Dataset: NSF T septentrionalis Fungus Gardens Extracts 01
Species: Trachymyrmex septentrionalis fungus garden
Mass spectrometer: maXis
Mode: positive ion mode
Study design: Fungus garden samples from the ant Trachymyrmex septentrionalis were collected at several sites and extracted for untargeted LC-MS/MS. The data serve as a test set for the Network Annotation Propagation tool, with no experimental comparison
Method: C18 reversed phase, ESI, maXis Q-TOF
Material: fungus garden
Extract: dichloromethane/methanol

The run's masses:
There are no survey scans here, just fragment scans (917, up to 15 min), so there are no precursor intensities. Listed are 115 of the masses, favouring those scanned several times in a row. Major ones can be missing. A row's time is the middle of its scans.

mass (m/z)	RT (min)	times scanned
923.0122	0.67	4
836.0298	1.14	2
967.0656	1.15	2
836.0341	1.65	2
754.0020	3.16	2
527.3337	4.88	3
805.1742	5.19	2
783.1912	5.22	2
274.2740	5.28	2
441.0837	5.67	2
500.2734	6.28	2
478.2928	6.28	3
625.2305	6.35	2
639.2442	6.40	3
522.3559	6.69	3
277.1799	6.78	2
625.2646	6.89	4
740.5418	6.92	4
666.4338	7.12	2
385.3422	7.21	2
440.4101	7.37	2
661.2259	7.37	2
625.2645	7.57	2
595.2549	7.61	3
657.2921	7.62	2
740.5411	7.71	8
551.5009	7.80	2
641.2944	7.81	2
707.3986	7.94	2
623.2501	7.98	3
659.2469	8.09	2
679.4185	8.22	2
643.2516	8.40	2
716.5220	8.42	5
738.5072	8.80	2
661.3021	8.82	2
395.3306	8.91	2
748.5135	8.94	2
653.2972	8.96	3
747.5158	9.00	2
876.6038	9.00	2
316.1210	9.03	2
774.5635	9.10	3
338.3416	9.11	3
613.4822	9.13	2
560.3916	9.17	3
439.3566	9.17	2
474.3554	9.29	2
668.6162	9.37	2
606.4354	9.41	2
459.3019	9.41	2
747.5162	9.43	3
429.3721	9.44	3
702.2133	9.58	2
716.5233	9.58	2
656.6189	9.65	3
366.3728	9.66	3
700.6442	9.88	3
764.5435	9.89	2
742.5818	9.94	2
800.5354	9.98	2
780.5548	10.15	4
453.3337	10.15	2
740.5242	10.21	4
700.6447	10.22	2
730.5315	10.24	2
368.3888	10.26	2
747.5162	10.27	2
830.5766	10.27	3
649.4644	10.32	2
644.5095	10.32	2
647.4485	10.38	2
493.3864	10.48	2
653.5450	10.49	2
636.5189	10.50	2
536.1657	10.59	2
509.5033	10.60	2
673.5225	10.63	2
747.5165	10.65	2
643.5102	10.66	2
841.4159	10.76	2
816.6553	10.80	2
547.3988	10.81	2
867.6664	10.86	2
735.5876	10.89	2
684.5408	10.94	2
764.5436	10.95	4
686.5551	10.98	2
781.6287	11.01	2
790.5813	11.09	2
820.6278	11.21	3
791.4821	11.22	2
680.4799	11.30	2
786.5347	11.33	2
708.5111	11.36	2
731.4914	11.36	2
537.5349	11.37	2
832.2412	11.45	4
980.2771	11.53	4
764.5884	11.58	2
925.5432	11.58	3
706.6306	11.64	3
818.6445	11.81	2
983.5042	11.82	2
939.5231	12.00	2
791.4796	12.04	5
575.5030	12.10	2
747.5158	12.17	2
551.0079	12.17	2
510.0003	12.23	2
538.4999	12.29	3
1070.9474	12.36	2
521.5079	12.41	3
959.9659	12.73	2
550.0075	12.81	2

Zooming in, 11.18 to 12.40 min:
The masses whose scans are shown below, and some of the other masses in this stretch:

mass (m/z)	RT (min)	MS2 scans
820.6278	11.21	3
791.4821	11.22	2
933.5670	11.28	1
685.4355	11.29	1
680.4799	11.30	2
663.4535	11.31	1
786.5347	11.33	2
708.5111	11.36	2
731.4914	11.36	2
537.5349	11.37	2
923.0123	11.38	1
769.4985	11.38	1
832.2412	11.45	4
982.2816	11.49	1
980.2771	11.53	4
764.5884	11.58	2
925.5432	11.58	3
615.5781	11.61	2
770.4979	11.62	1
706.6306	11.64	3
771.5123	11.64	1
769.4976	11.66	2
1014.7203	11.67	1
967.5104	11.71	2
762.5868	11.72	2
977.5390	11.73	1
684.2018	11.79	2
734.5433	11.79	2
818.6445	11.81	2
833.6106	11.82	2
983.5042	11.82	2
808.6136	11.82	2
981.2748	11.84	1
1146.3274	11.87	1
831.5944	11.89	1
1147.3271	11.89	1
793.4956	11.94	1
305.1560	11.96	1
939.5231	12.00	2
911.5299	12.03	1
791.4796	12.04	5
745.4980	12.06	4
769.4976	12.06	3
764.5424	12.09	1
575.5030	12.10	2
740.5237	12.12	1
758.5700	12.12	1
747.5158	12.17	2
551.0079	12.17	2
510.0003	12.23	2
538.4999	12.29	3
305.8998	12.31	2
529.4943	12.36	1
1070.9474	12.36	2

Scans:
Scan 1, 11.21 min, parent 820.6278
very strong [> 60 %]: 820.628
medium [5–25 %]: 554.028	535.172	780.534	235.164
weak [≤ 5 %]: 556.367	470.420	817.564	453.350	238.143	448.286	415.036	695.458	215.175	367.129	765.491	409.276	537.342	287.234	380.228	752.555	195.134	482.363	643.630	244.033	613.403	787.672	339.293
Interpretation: Ion formula probably C46H87NNaO9+. This ion alone may not settle the call.

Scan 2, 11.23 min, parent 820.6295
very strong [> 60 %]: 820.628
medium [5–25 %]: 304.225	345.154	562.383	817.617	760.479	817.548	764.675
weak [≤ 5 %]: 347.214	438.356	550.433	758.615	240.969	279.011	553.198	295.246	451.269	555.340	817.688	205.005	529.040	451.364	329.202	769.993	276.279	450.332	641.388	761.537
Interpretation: Ion formula probably C46H87NNaO9+. This ion alone may not settle the call.

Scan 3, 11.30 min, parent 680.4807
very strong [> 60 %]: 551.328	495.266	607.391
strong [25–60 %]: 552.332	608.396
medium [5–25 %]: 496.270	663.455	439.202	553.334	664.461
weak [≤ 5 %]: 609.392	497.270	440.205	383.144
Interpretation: [M+NH4]+ of C42H63O4P, probably Tris(2,4-di-tert-butylphenyl)phosphate, CC(C)(C)c1ccc(OP(=O)(Oc2ccc(C(C)(C)C)cc2C(C)(C)C)Oc2ccc(C(C)(C)C)cc2C(C)(C)C)c(C(C)(C)C)c1. Class: Organic phosphoric acids and derivatives.
Assigned peaks:
  439.202 C26H32O4P+
  495.266 C30H40O4P+
  551.328 C34H48O4P+
  607.391 C38H56O4P+ (loss of C4H11N)
  663.455 C42H64O4P+ (loss of NH3)
Candidates for C42H63O4P [M+NH4]+, with the chance of each:
  Tris(2,4-di-tert-butylphenyl)phosphate, CC(C)(C)c1ccc(OP(=O)(Oc2ccc(C(C)(C)C)cc2C(C)(C)C)Oc2ccc(C(C)(C)C)cc2C(C)(C)C)c(C(C)(C)C)c1 (80%)
  something else (20%)

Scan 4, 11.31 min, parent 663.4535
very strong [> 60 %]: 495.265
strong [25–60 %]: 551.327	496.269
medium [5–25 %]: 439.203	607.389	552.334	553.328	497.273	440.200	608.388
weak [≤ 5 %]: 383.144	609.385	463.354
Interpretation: Comes out with scan 3, and the two masses fit one molecule, C42H63O4P, as [M+NH4]+ there and [M+H]+ here. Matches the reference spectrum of Tris(2,4-di-tert-butylphenyl)phosphate. Formula C42H63O4P, ion [M+H]+, structure CC(C)(C)c1ccc(OP(=O)(Oc2ccc(C(C)(C)C)cc2C(C)(C)C)Oc2ccc(C(C)(C)C)cc2C(C)(C)C)c(C(C)(C)C)c1. Class: Organic phosphoric acids and derivatives.
Assigned peaks:
  439.203 C26H32O4P+
  495.265 C30H40O4P+
  551.327 C34H48O4P+
  552.334 C34H49O4P+•
  607.389 C38H56O4P+ (loss of C4H8)

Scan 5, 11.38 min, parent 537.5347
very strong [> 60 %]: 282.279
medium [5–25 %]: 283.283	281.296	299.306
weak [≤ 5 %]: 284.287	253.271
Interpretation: [M+H]+ of C34H68N2O2; a weak lead is N-[2-(hexadecanoylamino)ethyl]hexadecanamide, CCCCCCCCCCCCCCCC(=O)NCCNC(=O)CCCCCCCCCCCCCCC or something close to it. Class: Fatty Acyls.
Assigned peaks:
  281.296 C18H37N2+
  282.279 C18H36NO+
  299.306 C18H39N2O+

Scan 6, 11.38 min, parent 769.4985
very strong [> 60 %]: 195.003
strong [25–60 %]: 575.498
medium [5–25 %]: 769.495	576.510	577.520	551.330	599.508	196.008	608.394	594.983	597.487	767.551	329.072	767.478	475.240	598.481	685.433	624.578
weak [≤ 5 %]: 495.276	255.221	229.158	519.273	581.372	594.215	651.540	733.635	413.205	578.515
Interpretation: Ion formula probably C40H75NaO10P+.
Assigned peaks:
  195.003 C3H9NaO6P+
  229.158 C16H21O+
  519.273 C25H44O9P+
  551.330 C25H53NaO9P+
  575.498 C35H68NaO4+
  577.520 C37H69O4+
  769.495 C40H75NaO10P+ precursor

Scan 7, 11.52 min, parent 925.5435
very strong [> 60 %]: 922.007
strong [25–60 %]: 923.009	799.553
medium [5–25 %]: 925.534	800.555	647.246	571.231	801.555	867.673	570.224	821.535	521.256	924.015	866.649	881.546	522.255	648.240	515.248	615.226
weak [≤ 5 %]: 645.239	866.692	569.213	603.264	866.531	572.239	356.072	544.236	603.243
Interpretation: Ion formula probably C55H74N4NaO7+. Much of the strong signal is not assigned to this ion.

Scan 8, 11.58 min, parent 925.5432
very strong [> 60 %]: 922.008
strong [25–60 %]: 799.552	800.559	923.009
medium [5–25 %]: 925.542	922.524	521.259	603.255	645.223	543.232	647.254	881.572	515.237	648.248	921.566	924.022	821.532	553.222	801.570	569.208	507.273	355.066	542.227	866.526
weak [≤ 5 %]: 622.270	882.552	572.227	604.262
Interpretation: Ion formula probably C55H74N4NaO7+. Much of the strong signal is not assigned to this ion.

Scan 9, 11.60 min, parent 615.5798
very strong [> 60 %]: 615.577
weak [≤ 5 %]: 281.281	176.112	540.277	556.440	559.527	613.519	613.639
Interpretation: Ion formula probably C38H76N2NaO2+. This ion alone may not settle the call.

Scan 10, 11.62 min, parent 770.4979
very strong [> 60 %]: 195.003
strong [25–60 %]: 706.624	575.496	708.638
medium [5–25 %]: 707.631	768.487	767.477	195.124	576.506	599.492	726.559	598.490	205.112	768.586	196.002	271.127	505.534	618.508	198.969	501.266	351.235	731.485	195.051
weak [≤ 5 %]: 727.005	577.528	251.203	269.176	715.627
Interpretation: Ion formula probably C40H75NaO10P+.

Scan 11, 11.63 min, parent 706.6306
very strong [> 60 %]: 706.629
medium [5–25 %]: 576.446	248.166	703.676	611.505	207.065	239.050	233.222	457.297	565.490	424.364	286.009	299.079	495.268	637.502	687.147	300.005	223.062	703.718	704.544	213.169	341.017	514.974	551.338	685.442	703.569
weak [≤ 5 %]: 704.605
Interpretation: Ion formula C42H85NNaO5+; adduct and structure open. This ion alone may not settle the call.

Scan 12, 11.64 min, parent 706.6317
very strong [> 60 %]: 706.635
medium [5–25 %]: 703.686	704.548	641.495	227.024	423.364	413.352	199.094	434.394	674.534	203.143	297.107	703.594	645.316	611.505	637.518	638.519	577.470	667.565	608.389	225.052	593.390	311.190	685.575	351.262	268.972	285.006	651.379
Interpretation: Ion formula C42H85NNaO5+; adduct and structure open. This ion alone may not settle the call.

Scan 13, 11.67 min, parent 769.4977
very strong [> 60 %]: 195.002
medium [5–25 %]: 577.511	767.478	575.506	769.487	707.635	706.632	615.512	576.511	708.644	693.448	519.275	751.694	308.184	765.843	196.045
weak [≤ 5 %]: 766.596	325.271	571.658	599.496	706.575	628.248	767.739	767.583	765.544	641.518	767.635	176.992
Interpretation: Ion formula probably C40H75NaO10P+.
Assigned peaks:
  195.002 C3H9NaO6P+
  325.271 C18H38NaO3+
  615.512 C36H72O5P+

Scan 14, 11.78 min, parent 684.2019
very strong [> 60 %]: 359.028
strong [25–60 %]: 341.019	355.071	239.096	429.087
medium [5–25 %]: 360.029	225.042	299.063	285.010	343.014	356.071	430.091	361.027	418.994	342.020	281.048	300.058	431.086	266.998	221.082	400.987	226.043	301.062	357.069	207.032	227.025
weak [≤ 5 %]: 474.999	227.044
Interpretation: Reads as siloxane background ion.

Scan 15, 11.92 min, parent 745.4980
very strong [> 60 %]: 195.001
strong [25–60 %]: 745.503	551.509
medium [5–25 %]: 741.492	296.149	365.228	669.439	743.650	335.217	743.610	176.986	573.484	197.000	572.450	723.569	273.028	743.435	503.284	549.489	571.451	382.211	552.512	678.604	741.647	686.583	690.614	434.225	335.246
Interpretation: Ion formula probably C38H75NaO10P+. A better scan would help confirm this.

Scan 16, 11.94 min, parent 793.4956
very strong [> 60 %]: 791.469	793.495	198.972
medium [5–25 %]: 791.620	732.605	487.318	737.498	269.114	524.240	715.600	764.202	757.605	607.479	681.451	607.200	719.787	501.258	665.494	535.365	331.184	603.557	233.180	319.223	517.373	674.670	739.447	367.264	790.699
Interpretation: Ion formula probably C42H75NaO10P+. This ion alone may not settle the call.

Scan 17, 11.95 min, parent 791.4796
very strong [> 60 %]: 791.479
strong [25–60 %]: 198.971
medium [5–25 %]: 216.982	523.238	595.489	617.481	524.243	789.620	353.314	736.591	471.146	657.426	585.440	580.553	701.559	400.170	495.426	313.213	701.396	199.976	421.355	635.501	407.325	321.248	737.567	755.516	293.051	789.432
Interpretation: Ion formula probably C42H73NaO10P+. A better scan would help confirm this.

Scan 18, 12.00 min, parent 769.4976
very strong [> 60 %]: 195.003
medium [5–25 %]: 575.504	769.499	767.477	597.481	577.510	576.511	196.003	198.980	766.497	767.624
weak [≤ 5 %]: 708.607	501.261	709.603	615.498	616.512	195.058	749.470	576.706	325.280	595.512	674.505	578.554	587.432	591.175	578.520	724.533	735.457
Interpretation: C40H75NaO10P+; most likely C40H75O10P as [M+Na]+. No structure assigned. Class: Glycerophospholipids.
Assigned peaks:
  195.003 C3H9NaO6P+
  575.504 C37H67O4+
  769.499 C40H75NaO10P+ precursor

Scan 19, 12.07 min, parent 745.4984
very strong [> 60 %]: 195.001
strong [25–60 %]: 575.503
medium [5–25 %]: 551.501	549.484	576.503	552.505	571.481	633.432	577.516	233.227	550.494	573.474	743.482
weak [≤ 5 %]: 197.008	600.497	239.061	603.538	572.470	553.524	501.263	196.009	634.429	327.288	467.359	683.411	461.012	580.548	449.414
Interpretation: Ion formula C38H75NaO10P+; adduct and structure open. A better scan would help confirm this.

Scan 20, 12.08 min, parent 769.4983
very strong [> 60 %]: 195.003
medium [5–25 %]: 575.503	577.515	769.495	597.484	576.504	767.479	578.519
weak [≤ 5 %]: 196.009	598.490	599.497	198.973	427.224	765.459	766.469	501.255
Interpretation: C40H75NaO10P+; most likely C40H75O10P as [M+Na]+. No structure assigned. Class: Glycerophospholipids.
Assigned peaks:
  195.003 C3H9NaO6P+
  577.515 C35H70NaO4+
  769.495 C40H75NaO10P+ precursor

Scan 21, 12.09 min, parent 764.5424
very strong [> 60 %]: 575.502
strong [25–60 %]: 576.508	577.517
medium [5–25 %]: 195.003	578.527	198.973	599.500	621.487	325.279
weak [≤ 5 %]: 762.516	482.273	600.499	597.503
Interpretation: Fragments are those of a phosphatidylglycerol (or its isomer BMP). Mass fits PG 34:2, C40H75O10P, as [M+NH4]+. Sum composition; the individual chains are not resolved.
Assigned peaks:
  575.502 C37H67O4+
  577.517 C37H69O4+
  578.527 C33H73NO4P+
  599.500 C39H67O4+

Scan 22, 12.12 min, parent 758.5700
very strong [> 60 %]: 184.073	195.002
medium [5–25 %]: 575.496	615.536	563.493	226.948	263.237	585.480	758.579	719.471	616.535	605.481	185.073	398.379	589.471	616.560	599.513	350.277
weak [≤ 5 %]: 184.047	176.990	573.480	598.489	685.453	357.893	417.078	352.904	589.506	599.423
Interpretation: Fragments are those of a phosphatidylcholine. Mass fits PC 34:2, C42H80NO8P, as [M+H]+.
Assigned peaks:
  184.073 C5H15NO4P+
  263.237 C18H31O+
  398.379 C28H48N+
  615.536 C40H71O4+

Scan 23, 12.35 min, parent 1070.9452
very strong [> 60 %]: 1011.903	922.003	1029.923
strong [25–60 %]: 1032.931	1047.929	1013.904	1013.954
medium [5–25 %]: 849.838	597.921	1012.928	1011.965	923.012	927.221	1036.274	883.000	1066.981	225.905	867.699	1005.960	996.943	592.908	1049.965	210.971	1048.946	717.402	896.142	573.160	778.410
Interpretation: Mass differences fit C2H2O3 to 996.943. Formula: undetermined. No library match.

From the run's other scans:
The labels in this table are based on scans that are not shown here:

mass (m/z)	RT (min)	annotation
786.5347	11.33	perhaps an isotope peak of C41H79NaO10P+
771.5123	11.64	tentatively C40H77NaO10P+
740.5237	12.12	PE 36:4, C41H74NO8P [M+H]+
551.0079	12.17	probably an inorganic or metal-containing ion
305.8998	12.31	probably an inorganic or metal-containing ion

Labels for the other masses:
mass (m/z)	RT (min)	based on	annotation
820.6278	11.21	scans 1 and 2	tentatively C46H87NNaO9+
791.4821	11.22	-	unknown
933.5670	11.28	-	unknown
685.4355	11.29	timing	probably [M+Na]+ of the molecule that gives 663.4535 (putatively Tris(2,4-di-tert-butylphenyl)phosphate), usually a lab contaminant
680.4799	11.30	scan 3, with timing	probably [M+NH4]+ of the molecule that gives 663.4535 (putatively Tris(2,4-di-tert-butylphenyl)phosphate), usually a lab contaminant
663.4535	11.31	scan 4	putatively Tris(2,4-di-tert-butylphenyl)phosphate, C42H63O4P [M+H]+, usually a lab contaminant
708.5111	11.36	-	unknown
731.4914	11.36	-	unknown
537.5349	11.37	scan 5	tentatively N-[2-(hexadecanoylamino)ethyl]hexadecanamide or an isomer, C34H68N2O2 [M+H]+, usually a lab contaminant
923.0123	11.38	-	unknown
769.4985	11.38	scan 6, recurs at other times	tentatively C40H75NaO10P+ (perhaps background, or a peak's tail)
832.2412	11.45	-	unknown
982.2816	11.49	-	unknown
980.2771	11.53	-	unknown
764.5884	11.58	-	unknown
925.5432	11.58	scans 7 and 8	tentatively C55H74N4NaO7+ (the spectrum may be mixed)
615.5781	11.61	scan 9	tentatively C38H76N2NaO2+
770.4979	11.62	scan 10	perhaps an isotope peak of C40H75NaO10P+
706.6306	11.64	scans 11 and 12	probably C42H85NNaO5+
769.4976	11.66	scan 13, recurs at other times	tentatively C40H75NaO10P+ (perhaps background, or a peak's tail)
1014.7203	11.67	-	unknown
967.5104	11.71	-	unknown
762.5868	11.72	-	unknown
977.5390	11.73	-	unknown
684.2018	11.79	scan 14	probably a siloxane background ion
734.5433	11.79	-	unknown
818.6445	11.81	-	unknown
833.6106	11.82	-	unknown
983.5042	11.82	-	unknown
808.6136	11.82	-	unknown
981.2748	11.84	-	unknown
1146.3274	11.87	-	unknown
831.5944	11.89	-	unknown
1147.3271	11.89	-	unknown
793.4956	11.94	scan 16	tentatively C42H75NaO10P+
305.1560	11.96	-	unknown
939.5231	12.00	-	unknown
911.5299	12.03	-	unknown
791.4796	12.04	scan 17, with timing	tentatively C42H73NaO10P+, though it may just be [M+2Na-H]+ of the molecule that gives 764.5424 (PG 34:2 or its isomer BMP)
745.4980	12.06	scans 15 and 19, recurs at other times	tentatively C38H75NaO10P+ (perhaps background, or a peak's tail)
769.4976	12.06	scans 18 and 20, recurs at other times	probably C40H75O10P [M+Na]+ (perhaps background, or a peak's tail)
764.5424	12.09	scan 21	PG 34:2 or its isomer BMP, C40H75O10P [M+NH4]+
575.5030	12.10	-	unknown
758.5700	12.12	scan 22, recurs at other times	PC 34:2, C42H80NO8P [M+H]+ (perhaps background, or a peak's tail)
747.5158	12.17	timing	probably [M+H]+ of the molecule that gives 764.5424 (PG 34:2 or its isomer BMP)
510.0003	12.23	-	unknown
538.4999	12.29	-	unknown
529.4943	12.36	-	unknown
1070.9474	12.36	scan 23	unknown

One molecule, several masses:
- At 11.31 min, 3 masses probably come from one molecule, putatively Tris(2,4-di-tert-butylphenyl)phosphate (C42H63O4P), usually a lab contaminant: 663.4535 [M+H]+, 685.4355 [M+Na]+ and 680.4799 [M+NH4]+.
- At 12.09 min, 2 masses probably come from one molecule, PG 34:2 or its isomer BMP (C40H75O10P): 764.5424 [M+NH4]+ and 747.5158 [M+H]+.